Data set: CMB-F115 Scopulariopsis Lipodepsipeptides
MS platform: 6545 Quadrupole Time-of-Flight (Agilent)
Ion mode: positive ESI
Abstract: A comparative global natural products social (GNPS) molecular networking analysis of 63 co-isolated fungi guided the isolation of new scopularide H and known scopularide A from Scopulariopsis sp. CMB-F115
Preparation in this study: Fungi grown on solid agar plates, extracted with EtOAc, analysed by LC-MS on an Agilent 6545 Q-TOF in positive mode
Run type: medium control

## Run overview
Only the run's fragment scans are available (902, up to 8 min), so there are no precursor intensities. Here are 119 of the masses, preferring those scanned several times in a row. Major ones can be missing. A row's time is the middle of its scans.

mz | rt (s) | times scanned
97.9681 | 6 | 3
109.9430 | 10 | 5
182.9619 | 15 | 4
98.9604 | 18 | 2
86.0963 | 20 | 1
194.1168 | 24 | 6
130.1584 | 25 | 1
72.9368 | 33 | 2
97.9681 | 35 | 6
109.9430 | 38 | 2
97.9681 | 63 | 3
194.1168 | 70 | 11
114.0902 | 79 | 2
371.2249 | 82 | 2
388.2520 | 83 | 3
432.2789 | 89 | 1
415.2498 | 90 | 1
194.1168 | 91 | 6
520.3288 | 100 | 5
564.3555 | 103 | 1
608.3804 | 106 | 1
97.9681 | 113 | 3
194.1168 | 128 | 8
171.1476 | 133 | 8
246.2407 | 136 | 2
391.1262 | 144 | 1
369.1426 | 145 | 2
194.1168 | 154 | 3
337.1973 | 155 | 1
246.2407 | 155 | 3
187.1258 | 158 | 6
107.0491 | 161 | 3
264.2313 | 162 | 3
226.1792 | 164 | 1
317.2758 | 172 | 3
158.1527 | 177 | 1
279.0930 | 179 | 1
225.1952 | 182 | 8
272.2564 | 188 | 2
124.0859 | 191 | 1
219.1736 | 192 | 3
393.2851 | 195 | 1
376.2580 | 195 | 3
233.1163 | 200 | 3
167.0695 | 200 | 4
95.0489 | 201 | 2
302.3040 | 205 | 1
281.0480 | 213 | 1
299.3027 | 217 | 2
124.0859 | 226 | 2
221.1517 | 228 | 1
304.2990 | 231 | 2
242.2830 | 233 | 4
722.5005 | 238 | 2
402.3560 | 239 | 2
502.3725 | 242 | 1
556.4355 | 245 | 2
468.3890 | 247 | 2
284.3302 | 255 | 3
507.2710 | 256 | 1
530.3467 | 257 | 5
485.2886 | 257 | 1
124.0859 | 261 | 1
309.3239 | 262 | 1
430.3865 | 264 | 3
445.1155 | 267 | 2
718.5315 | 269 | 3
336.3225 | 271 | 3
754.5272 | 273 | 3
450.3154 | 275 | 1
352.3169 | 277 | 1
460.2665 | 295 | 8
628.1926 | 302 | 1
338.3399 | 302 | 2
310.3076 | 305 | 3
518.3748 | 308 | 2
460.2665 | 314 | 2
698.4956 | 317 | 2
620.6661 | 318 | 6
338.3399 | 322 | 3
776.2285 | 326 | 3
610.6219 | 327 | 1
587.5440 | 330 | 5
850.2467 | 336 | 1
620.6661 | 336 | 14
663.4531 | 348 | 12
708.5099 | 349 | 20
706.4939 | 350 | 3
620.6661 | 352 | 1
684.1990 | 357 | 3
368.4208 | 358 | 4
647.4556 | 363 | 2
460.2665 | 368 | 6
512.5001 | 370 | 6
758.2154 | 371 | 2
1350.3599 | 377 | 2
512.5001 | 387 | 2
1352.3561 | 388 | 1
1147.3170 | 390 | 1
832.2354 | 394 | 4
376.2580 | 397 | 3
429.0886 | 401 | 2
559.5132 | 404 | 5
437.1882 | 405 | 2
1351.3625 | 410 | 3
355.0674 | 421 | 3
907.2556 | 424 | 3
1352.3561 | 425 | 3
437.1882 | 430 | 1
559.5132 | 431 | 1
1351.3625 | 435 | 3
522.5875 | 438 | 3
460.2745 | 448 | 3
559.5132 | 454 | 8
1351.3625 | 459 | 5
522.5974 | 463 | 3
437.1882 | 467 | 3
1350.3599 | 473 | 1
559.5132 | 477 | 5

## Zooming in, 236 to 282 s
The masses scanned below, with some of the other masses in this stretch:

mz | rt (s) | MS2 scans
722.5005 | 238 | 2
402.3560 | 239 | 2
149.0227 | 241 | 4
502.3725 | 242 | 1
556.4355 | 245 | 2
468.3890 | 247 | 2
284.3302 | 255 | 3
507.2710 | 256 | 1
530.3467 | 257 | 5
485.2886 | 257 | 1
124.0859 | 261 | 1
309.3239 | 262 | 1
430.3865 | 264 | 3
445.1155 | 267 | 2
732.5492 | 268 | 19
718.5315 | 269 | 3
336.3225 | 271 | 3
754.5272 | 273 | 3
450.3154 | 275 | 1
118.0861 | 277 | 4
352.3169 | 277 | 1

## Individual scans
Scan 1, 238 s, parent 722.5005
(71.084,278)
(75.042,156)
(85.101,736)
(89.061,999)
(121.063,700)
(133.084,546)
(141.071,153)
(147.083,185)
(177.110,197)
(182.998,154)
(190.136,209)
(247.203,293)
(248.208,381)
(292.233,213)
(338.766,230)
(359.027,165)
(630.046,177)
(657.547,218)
Likely formula C37H68O12 ([M+NH4]+, ion C37H72NO12+). Some main peaks are unassigned, so the spectrum may be mixed.

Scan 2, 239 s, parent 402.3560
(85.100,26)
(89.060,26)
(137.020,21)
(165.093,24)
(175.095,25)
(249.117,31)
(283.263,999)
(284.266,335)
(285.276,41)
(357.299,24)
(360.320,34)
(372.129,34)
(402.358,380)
Tentatively 2-hexadecanoyloxyethyl-bis(2-hydroxyethyl)-methylazanium, CCCCCCCCCCCCCCCC(=O)OCC[N+](C)(CCO)CCO or a related isomer (C23H48NO4, [M]+). (p = 0.69).
Assigned peaks: 283.263 = C18H35O2+ (C5H13NO2 lost); 285.276 = C18H37O2+ (C5H11NO2 lost); 402.358 = C23H48NO4+ precursor

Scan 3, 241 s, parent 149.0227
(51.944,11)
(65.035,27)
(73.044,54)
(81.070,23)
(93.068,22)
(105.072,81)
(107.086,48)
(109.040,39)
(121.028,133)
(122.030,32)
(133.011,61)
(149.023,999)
Tentative composition C8H5O3+.

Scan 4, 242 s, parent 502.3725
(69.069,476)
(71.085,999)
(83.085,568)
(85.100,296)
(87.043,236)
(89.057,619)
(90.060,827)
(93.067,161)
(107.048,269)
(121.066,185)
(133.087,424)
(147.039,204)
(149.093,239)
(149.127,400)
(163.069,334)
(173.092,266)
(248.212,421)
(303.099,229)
Tentative composition C27H52NO7+. (p = 0.83).
Possible structures for C27H48O7 [M+NH4]+ (probability): 0.21 CCCCCCCCCc1ccc(OCCOCCOCCOCCOCCOCCO)cc1; 0.06 CCCCCCCCCc1ccccc1OCCOCCOCCOCCOCCOCCO; 0.06 CCCCCCC(C)(C)c1ccc(OCCOCCOCCOCCOCCOCCO)cc1; 0.05 CCCCCC(C)(CC)c1ccc(OCCOCCOCCOCCOCCOCCO)cc1; 0.62 other
Assigned peaks: 69.069 = C5H9+; 71.085 = C5H11+; 83.085 = C6H11+; 85.100 = C6H13+; 87.043 = C4H7O2+; 107.048 = C7H7O+; 121.066 = C8H9O+

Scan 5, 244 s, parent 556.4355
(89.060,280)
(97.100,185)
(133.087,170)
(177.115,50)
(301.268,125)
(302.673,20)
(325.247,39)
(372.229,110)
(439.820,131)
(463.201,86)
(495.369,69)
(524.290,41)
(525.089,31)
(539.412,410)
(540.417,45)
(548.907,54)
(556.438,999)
Precursor loses NH3 to 539.412. Small ions: 97.100 C7H13+, 89.060 C4H9O2+. Possible markers: 89.060 (polyethylene glycol unit).

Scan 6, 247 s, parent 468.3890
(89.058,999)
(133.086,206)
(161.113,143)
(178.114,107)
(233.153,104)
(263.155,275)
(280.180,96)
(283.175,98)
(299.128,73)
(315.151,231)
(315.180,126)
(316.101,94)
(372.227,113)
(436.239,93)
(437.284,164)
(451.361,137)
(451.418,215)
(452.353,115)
Tentative composition C24H54NO7+. This spectrum alone may not be enough to confirm it. Some main peaks are unassigned, so the spectrum may be mixed.

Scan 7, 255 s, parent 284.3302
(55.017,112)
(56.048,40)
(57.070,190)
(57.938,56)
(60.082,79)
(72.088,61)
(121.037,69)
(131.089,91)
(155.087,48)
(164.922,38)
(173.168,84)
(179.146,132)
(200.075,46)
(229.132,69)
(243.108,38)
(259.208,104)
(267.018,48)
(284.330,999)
Tentative composition C19H42N+.

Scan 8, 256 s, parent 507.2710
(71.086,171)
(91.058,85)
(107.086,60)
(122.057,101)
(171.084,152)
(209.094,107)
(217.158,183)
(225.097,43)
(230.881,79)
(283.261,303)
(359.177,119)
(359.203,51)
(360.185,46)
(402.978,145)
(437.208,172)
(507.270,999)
[M+Na]+ of C29H40O6, probably CCCc1ccc(C2OC(C(O)CO)C3OC(c4ccc(CCC)cc4)OC(CCC)C3O2)cc1. (p = 0.81). Likely class: Benzene and substituted derivatives. This ion alone may not settle the call.
Assigned peaks: 71.086 = C5H11+; 107.086 = C8H11+; 283.261 = C18H35O2+; 507.270 = C29H40NaO6+ precursor

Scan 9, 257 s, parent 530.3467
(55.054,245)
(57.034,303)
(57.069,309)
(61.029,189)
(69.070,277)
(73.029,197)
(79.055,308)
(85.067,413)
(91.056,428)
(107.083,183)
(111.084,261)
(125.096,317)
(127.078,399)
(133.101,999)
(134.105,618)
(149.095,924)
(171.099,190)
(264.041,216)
Likely formula C31H44O6 ([M+NH4]+, ion C31H48NO6+). A better scan would help confirm this. (p = 0.71).
Assigned peaks: 55.054 = C4H7+; 57.034 = C3H5O+; 57.069 = C4H9+; 61.029 = C2H5O2+; 69.070 = C5H9+; 73.029 = C3H5O2+; 79.055 = C6H7+; 125.096 = C8H13O+; 133.101 = C10H13+; 149.095 = C10H13O+

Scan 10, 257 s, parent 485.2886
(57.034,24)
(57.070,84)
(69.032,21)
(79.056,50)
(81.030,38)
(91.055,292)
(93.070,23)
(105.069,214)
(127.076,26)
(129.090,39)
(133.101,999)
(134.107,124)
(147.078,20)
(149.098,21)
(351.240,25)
Appears at about the same time as scan 8, and together they fit one molecule, C29H40O6, as [M+Na]+ there and [M+H]+ here. [M+H]+ of C29H40O6, probably CCCc1ccc(C2OC(C(O)CO)C3OC(c4ccc(CCC)cc4)OC(CCC)C3O2)cc1. (p = 0.84). Likely class: Benzene and substituted derivatives.
Possible structures for C29H40O6 [M+H]+ (probability): 0.84 CCCc1ccc(C2OC(C(O)CO)C3OC(c4ccc(CCC)cc4)OC(CCC)C3O2)cc1; 0.16 other
Assigned peaks: 57.070 = C4H9+; 91.055 = C7H7+ benzyl/tropylium; 105.069 = C8H9+; 133.101 = C10H13+

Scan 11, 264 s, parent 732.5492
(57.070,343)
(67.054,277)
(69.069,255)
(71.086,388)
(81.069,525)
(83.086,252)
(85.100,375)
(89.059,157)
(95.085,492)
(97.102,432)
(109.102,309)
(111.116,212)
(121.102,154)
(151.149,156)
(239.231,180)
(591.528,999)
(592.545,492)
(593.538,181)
Fragments are those of a phosphatidylethanolamine. Mass fits PE 35:1, C40H78NO8P, as [M+H]+.
Assigned peaks: 57.070 = C4H9+; 67.054 = C5H7+; 69.069 = C5H9+; 71.086 = C5H11+; 81.069 = C6H9+; 83.086 = C6H11+; 85.100 = C6H13+; 95.085 = C7H11+; 97.102 = C7H13+; 109.102 = C8H13+; 111.116 = C8H15+; 121.102 = C9H13+; 151.149 = C11H19+; 592.545 = C34H75NO4P+ (C6H4O4 lost)

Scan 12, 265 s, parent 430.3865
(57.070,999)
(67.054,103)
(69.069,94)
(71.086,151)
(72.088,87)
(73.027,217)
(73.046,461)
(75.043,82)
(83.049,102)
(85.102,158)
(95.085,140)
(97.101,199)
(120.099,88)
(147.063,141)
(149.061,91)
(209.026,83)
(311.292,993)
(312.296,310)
Tentative composition C25H52NO4+. (p = 0.53).
Assigned peaks: 57.070 = C4H9+; 67.054 = C5H7+; 69.069 = C5H9+; 71.086 = C5H11+; 73.027 = C3H5O2+; 75.043 = C3H7O2+; 83.049 = C5H7O+; 85.102 = C6H13+; 95.085 = C7H11+; 97.101 = C7H13+; 311.292 = C20H39O2+ (C5H13NO2 lost)

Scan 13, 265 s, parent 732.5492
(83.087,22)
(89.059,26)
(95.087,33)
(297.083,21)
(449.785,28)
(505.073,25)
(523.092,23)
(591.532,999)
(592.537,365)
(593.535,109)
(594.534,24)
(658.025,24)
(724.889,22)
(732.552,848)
[M+H]+ of PE 35:1, C40H78NO8P (rule-based lipid annotation).
Assigned peaks: 591.532 = C38H71O4+ (C2H8NO4P lost); 732.552 = C40H79NO8P+ precursor

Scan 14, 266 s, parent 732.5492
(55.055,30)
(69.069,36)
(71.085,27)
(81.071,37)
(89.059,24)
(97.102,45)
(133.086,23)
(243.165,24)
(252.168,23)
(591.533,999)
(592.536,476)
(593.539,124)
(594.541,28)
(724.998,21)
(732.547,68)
phosphatidylethanolamine; PE 35:1; C40H78NO8P; [M+H]+.
Assigned peaks: 97.102 = C7H13+; 591.533 = C38H71O4+ (C2H8NO4P lost); 732.547 = C40H79NO8P+ precursor

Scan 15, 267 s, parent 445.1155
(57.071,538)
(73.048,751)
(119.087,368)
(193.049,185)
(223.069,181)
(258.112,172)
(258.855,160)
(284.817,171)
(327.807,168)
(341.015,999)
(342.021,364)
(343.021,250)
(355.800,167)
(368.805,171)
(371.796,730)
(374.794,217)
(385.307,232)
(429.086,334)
Small ions: 57.071 C4H9+.

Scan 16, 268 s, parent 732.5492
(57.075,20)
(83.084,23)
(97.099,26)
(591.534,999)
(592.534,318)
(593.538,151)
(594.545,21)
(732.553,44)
phosphatidylethanolamine; PE 35:1; C40H78NO8P; [M+H]+.
Assigned peaks: 591.534 = C38H71O4+ (C2H8NO4P lost); 732.553 = C40H79NO8P+ precursor

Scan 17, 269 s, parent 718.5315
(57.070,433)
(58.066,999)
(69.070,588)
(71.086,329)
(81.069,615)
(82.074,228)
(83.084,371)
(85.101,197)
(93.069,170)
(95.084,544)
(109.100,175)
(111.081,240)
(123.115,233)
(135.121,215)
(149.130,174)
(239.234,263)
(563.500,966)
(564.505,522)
Tentative composition C39H77NO8P+. (p = 0.83). Likely class: Glycerophospholipids.
Assigned peaks: 57.070 = C4H9+; 69.070 = C5H9+; 71.086 = C5H11+; 81.069 = C6H9+; 83.084 = C6H11+; 85.101 = C6H13+; 93.069 = C7H9+; 95.084 = C7H11+; 109.100 = C8H13+; 111.081 = C7H11O+; 563.500 = C36H67O4+ (C3H10NO4P lost)

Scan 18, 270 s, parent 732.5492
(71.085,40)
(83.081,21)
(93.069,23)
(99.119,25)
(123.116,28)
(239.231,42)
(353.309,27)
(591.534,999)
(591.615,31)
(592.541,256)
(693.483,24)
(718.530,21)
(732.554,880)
[M+H]+ of PE 35:1, C40H78NO8P (rule-based lipid annotation).
Assigned peaks: 71.085 = C5H11+; 591.534 = C38H71O4+ (C2H8NO4P lost); 592.541 = C34H75NO4P+ (C6H4O4 lost); 732.554 = C40H79NO8P+ precursor

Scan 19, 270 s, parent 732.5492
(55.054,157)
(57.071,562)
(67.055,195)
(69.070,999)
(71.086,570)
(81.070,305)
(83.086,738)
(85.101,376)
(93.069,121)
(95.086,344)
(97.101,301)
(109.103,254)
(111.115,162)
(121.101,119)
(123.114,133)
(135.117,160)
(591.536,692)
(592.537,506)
Lipid: PE 35:1 (C40H78NO8P, [M+H]+).
Assigned peaks: 55.054 = C4H7+; 57.071 = C4H9+; 67.055 = C5H7+; 69.070 = C5H9+; 71.086 = C5H11+; 81.070 = C6H9+; 83.086 = C6H11+; 85.101 = C6H13+; 93.069 = C7H9+; 95.086 = C7H11+; 97.101 = C7H13+; 121.101 = C9H13+; 135.117 = C10H15+; 591.536 = C38H71O4+ (C2H8NO4P lost); 592.537 = C34H75NO4P+ (C6H4O4 lost)

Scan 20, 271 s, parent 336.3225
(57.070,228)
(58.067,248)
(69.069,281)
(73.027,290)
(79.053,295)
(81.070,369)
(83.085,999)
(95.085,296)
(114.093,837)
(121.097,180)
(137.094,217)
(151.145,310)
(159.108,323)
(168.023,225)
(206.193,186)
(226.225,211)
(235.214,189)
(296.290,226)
Small ions: 83.085 C6H11+, 81.070 C6H9+, 73.027 C3H5O2+, 69.069 C5H9+, 57.070 C4H9+.

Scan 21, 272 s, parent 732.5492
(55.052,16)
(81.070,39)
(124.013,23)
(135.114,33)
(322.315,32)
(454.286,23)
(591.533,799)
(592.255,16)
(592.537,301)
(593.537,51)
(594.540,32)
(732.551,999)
Fragments are those of a phosphatidylethanolamine. Mass fits PE 35:1, C40H78NO8P, as [M+H]+.
Assigned peaks: 81.070 = C6H9+; 591.533 = C38H71O4+ (C2H8NO4P lost); 732.551 = C40H79NO8P+ precursor

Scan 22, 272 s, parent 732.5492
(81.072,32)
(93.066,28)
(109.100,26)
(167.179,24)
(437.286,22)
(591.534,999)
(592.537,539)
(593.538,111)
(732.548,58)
PE 35:1, C40H78NO8P, [M+H]+; phosphatidylethanolamine by its class-specific fragments.
Assigned peaks: 591.534 = C38H71O4+ (C2H8NO4P lost); 592.537 = C34H75NO4P+ (C6H4O4 lost); 732.548 = C40H79NO8P+ precursor

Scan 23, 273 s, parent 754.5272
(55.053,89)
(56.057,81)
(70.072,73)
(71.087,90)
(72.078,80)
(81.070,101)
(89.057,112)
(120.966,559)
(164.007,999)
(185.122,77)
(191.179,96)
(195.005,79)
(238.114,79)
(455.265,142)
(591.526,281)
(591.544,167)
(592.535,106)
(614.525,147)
Probably PE 35:1, C40H78NO8P, as [M+Na]+. This ion alone may not settle the call. (p = 0.82).
Assigned peaks: 55.053 = C4H7+; 71.087 = C5H11+; 81.070 = C6H9+; 164.007 = C2H8NNaO4P+; 191.179 = C14H23+; 591.544 = C35H76O4P+ (C5H2NNaO4 lost)

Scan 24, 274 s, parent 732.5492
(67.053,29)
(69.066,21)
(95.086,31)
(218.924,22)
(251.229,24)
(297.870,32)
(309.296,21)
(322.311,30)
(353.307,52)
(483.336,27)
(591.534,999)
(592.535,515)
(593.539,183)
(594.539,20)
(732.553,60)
Fragments are those of a phosphatidylethanolamine. Mass fits PE 35:1, C40H78NO8P, as [M+H]+.
Assigned peaks: 591.534 = C38H71O4+ (C2H8NO4P lost); 732.553 = C40H79NO8P+ precursor

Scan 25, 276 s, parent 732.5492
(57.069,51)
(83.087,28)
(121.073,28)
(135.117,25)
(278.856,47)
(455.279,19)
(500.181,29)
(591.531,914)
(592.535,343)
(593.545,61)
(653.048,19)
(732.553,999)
phosphatidylethanolamine; PE 35:1; C40H78NO8P; [M+H]+.
Assigned peaks: 57.069 = C4H9+; 591.531 = C38H71O4+ (C2H8NO4P lost); 732.553 = C40H79NO8P+ precursor

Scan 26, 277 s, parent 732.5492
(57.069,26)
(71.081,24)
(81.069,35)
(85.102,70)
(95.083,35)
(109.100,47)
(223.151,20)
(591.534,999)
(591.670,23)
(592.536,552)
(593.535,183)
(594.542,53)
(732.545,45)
Lipid: PE 35:1 (C40H78NO8P, [M+H]+).
Assigned peaks: 85.102 = C6H13+; 109.100 = C8H13+; 591.534 = C38H71O4+ (C2H8NO4P lost); 732.545 = C40H79NO8P+ precursor

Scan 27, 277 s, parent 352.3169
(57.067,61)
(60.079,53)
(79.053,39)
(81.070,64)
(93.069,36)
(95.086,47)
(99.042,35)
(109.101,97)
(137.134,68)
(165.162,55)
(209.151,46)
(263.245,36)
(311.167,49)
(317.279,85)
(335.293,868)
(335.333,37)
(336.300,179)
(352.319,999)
Tentative formulas, best first: C22H42NO2+ 0.78. The first would be C22H41NO2 as [M+H]+. If C22H42NO2+: assigned ions: 335.293 C22H39O2+, 137.134 C10H17+, 109.101 C8H13+, 95.086 C7H11+, 93.069 C7H9+, 81.070 C6H9+, 79.053 C6H7+, 60.079 C3H10N+. Precursor loses NH3 to 335.293.

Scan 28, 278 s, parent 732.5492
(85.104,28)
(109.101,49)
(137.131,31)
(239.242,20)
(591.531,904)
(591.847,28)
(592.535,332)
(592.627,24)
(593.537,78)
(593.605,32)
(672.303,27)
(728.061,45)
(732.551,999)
phosphatidylethanolamine; PE 35:1; C40H78NO8P; [M+H]+.
Assigned peaks: 109.101 = C8H13+; 591.531 = C38H71O4+ (C2H8NO4P lost); 732.551 = C40H79NO8P+ precursor

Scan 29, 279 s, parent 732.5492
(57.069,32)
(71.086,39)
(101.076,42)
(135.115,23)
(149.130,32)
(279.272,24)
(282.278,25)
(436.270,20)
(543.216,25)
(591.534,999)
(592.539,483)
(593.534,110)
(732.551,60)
phosphatidylethanolamine; PE 35:1; C40H78NO8P; [M+H]+.
Assigned peaks: 591.534 = C38H71O4+ (C2H8NO4P lost); 732.551 = C40H79NO8P+ precursor

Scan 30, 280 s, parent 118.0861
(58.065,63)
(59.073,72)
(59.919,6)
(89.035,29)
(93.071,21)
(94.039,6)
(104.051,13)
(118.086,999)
The ion is C5H12NO2+. (p = 0.98). Likely class: Carboxylic acids and derivatives.
Assigned peaks: 58.065 = C3H8N+ (C2H4O2 lost); 118.086 = C5H12NO2+ precursor

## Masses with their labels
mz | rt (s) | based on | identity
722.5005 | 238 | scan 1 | probably C37H68O12 [M+NH4]+ (the spectrum may be mixed)
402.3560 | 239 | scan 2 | tentatively 2-hexadecanoyloxyethyl-bis(2-hydroxyethyl)-methylazanium or an isomer, C23H48NO4 [M]+, usually a lab contaminant
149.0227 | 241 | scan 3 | tentatively C8H5O3+
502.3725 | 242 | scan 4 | tentatively C27H52NO7+
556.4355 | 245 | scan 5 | unknown
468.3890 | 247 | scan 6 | tentatively C24H54NO7+ (the spectrum may be mixed)
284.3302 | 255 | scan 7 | tentatively C19H42N+
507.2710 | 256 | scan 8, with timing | probably [M+Na]+ of the molecule that gives 485.2886 (C29H40O6)
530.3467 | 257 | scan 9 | probably C31H44O6 [M+NH4]+
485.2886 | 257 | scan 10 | likely CCCc1ccc(C2OC(C(O)CO)C3OC(c4ccc(CCC)cc4)OC(CCC)C3O2)cc1, C29H40O6 [M+H]+
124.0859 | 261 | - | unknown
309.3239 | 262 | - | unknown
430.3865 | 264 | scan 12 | tentatively C25H52NO4+
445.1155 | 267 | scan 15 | unknown
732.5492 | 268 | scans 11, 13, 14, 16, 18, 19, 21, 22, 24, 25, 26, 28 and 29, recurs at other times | PE 35:1, C40H78NO8P [M+H]+ (perhaps background, or a peak's tail)
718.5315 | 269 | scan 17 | tentatively C39H77NO8P+
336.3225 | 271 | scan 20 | unknown
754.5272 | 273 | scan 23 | likely PE 35:1, C40H78NO8P [M+Na]+
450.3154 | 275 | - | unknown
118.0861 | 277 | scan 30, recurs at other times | C5H12NO2+ (perhaps background, or a peak's tail)
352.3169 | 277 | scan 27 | unknown

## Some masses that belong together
- At 257 s, 2 masses probably come from one molecule, likely CCCc1ccc(C2OC(C(O)CO)C3OC(c4ccc(CCC)cc4)OC(CCC)C3O2)cc1 (C29H40O6): 485.2886 [M+H]+ and 507.2710 [M+Na]+.